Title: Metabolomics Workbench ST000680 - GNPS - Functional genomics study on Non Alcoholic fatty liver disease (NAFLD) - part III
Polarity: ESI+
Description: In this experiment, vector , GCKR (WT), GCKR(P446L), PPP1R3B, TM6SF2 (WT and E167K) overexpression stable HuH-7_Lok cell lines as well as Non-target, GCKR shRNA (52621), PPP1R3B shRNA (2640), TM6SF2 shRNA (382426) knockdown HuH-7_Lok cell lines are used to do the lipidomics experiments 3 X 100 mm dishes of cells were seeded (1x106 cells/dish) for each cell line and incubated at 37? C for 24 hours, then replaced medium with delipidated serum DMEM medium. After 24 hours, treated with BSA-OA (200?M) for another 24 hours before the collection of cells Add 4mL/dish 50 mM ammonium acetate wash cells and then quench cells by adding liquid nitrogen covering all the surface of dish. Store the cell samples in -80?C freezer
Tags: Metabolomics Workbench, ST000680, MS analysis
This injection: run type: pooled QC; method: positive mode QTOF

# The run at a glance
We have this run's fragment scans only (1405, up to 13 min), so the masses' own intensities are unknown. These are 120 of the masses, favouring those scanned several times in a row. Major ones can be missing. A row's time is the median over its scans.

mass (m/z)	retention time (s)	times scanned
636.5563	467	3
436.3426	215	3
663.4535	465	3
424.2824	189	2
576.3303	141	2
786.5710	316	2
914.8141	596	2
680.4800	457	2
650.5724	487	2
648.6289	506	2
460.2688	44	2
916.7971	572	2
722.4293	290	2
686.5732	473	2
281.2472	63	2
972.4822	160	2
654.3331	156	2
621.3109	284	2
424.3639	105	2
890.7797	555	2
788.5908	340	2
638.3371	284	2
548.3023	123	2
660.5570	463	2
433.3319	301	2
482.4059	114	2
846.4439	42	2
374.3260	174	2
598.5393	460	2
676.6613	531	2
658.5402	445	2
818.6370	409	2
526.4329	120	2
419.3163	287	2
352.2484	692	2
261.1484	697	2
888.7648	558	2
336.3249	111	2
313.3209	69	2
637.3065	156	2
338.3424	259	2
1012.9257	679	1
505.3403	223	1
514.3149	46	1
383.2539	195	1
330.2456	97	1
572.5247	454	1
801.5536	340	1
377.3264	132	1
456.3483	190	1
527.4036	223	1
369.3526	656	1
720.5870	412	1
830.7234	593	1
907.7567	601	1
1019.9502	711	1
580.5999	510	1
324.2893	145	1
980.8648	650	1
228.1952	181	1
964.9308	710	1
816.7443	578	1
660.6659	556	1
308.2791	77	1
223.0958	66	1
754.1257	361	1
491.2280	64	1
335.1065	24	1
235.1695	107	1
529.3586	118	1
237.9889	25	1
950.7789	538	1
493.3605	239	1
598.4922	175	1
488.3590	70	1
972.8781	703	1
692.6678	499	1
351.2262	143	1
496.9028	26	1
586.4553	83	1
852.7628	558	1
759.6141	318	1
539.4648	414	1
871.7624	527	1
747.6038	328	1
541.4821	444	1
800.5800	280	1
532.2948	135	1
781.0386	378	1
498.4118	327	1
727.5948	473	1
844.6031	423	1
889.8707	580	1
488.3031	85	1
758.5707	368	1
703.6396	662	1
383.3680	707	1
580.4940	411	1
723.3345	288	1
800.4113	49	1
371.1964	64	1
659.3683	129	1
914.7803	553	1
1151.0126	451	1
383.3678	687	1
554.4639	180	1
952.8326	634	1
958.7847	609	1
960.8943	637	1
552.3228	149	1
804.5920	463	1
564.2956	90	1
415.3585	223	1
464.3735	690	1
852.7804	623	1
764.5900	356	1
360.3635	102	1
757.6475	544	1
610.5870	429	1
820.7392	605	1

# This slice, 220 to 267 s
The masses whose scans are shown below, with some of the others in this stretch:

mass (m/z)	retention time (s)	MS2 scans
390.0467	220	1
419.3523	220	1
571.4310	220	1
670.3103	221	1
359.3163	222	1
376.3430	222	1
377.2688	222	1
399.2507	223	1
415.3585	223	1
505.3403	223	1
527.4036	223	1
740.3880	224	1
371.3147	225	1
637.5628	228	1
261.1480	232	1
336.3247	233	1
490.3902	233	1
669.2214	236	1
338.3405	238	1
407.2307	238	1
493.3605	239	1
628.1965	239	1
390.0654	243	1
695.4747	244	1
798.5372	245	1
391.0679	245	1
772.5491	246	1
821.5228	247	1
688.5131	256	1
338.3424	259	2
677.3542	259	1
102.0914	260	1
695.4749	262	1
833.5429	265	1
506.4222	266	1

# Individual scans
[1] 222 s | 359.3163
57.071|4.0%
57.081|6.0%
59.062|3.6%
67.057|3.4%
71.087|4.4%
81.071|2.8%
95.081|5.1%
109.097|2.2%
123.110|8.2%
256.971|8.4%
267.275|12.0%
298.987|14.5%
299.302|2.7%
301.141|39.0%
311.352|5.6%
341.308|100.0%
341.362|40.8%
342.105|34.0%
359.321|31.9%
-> Ion formula C21H43O4+; adduct and structure open. A better scan would help confirm this.

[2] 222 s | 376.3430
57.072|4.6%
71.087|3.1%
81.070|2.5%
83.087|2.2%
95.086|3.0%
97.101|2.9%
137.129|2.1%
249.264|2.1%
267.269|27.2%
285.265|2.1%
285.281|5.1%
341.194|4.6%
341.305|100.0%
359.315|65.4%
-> Ion C21H46NO4+, likely [M+NH4]+ of C21H42O4; structure open. Class: Glycerolipids.
Peak formulas, by exact mass:
  267.269 C18H35O+
  341.305 C21H41O3+ loss of H2O + NH3
  359.315 C21H43O4+ loss of NH3

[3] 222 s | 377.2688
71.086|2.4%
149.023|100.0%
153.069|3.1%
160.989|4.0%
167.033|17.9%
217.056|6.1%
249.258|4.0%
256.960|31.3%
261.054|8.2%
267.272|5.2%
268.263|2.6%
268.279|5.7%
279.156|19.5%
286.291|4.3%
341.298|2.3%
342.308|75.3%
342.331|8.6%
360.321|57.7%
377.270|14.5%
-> Ion formula C23H37O4+; adduct and structure open. A better scan would help confirm this.

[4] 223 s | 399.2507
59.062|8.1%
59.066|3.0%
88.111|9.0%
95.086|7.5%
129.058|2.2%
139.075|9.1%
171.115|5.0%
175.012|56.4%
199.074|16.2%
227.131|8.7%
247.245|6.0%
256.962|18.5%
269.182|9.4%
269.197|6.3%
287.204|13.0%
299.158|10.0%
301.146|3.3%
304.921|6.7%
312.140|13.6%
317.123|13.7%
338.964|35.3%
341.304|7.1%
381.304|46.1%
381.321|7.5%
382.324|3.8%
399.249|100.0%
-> Ion formula probably C18H40O7P+.

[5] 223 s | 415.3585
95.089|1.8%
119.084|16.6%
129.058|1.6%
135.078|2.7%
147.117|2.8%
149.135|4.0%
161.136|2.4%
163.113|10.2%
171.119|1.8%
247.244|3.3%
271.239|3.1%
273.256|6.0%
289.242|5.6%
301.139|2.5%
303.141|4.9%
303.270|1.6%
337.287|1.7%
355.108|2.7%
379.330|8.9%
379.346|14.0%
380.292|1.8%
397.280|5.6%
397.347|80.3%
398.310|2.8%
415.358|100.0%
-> Ion formula probably C28H47O2+. Class: Steroids and steroid derivatives.
Chance of each structure for C28H46O2 [M+H]+:
  zymosterol intermediate 1a, CC(C)=CCCC(C)C1CCC2C3=C(CCC21C)C1(C)CCC(O)C(CO)C1CC3: 16%
  24-methylenecholest-4-ene-3beta,6beta-diol, C=C(CCC(C)C1CCC2C3CC(O)C4=CC(O)CCC4(C)C3CCC12C)C(C)C: 8%
  C=C(CCC(C)C1CCC2C3=C(CCC21C)C1(C)CCC(O)CC1C(O)C3)C(C)C: 8%
  4alpha-formyl-5alpha-cholest-7-en-3beta-ol, CC(C)CCCC(C)C1CCC2C3=CCC4C(C=O)C(O)CCC4(C)C3CCC21C: 6%
  other: 62%
Peak formulas, by exact mass:
  163.113 C11H15O+
  273.256 C20H33+ loss of C8H14O2
  397.347 C28H45O+ loss of H2O
  415.358 C28H47O2+ (precursor)

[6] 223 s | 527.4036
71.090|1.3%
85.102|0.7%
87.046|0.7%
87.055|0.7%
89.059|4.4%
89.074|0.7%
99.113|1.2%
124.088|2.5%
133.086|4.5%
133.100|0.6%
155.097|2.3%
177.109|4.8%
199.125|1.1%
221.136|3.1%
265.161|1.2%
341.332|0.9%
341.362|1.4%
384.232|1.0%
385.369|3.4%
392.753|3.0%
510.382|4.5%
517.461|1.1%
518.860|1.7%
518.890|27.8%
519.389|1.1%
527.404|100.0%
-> Low-mass fragments fit 133.086 C6H13O3+, 89.059 C4H9O2+.

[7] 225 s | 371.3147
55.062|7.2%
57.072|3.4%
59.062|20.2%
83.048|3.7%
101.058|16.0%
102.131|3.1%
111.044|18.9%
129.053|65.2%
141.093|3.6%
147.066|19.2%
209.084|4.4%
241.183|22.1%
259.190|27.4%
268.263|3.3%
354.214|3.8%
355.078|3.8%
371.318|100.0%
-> Ion formula C22H43O4+; adduct and structure open. A better scan would help confirm this.

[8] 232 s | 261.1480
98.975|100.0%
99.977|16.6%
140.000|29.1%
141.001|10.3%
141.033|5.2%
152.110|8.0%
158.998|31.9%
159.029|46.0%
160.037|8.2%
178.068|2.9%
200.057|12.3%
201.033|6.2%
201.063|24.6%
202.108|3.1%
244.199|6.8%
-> Ion formula probably C16H21O3+. A better scan would help confirm this.

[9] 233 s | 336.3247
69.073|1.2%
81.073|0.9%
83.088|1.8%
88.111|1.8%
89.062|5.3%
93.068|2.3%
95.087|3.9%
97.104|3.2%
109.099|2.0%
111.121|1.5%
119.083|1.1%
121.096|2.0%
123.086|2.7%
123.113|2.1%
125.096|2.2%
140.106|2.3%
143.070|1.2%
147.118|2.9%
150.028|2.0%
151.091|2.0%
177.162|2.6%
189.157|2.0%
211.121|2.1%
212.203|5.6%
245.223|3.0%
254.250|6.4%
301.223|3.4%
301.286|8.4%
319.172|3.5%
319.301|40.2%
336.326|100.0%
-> Ion formula probably C22H42NO+. A better scan would help confirm this.

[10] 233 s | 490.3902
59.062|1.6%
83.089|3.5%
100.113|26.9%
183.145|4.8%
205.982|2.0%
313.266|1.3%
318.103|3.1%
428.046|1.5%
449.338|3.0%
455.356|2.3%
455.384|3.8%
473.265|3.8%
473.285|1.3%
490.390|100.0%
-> Ion formula C30H52NO4+; adduct and structure open.
Chance of each structure:
  Hederagenin, CC1(C)CCC2(C(=O)O)CCC3(C)C(=CCC4C5(C)CCC(O)C(C)(CO)C5CCC43C)C2C1 as [M+NH4]+: 23%
  CCOC(=O)C1CCC2C3CCC4CC(O)C(OCC)CC4(C)C3C(NC3CCCCC3)CC12C as [M+H]+: 4%
  other: 73%
Peak formulas, by exact mass:
  100.113 C6H14N+
  490.390 C30H52NO4+ (precursor)

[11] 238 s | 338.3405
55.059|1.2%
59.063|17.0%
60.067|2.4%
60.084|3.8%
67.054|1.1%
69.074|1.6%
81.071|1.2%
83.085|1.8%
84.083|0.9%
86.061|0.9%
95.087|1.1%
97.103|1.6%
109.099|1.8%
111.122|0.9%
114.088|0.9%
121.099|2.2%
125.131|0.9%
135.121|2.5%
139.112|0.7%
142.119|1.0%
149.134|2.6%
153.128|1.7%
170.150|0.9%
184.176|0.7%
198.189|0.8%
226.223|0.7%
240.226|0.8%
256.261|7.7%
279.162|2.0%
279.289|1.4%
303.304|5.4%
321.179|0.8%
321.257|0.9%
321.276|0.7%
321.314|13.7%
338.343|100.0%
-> Ion formula C22H44NO+; adduct and structure open.

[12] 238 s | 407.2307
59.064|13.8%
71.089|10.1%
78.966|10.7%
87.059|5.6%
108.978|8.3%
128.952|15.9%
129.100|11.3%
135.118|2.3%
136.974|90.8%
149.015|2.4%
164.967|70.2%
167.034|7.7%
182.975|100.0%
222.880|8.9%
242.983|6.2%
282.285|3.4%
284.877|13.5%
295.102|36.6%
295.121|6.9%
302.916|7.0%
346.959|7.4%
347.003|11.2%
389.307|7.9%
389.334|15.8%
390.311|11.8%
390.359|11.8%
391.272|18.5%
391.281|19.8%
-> Ion formula probably C20H39O4S2+. A better scan would help confirm this.

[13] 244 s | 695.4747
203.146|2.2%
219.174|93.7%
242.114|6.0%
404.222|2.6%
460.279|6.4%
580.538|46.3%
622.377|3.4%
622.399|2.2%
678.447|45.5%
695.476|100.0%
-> Ion formula probably C40H63N4O6+.
Peak formulas, by exact mass:
  219.174 C15H23O+
  242.114 C10H16N3O4+
  460.279 C25H38N3O5+
  678.447 C40H60N3O6+ loss of NH3
  695.476 C40H63N4O6+ (precursor)

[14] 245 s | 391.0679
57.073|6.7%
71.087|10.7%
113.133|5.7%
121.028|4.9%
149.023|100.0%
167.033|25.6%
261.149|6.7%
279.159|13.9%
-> Formula candidates: C18H15O10+ 0.18. Low-mass fragments fit 113.133 C8H17+.

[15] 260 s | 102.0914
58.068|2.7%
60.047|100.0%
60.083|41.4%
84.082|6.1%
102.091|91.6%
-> Ion formula probably C5H12NO+.

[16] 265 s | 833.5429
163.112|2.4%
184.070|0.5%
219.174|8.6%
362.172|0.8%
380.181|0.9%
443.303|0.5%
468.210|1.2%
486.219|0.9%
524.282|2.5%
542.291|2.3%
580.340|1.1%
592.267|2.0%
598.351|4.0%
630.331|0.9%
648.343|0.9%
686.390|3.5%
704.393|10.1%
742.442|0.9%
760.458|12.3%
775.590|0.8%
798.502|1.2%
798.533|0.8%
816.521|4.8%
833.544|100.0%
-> Losses from the precursor: H2O + NH3 to 798.502. Low-mass fragments fit 163.112 C11H15O+.

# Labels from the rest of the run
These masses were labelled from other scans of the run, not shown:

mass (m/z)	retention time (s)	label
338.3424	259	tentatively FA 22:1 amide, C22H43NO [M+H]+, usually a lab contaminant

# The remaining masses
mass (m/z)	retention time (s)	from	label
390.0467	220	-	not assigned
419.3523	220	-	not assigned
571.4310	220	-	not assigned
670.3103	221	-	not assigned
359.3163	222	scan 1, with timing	probably [M+H]+ of the molecule that gives 376.3430 (C21H42O4)
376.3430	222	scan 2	probably C21H42O4 [M+NH4]+
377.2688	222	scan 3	probably C23H37O4+
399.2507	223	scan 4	tentatively C18H40O7P+
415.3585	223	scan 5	tentatively C28H47O2+
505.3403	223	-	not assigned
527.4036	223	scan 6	not assigned
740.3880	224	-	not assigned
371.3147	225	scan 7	probably C22H43O4+
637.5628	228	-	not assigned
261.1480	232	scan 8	tentatively C16H21O3+
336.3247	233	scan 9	tentatively C22H42NO+
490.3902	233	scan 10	C30H52NO4+
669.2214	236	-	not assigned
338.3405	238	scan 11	probably C22H44NO+
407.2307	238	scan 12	tentatively C20H39O4S2+
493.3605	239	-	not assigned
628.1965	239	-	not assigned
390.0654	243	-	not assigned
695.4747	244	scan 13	tentatively C40H63N4O6+
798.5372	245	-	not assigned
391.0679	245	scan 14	not assigned
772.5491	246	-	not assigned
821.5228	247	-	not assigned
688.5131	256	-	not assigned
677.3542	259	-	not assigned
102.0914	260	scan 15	tentatively C5H12NO+
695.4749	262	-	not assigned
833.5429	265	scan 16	not assigned
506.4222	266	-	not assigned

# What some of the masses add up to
- At 222 s, 2 masses probably come from one molecule, C21H42O4: 376.3430 [M+NH4]+ and 359.3163 [M+H]+.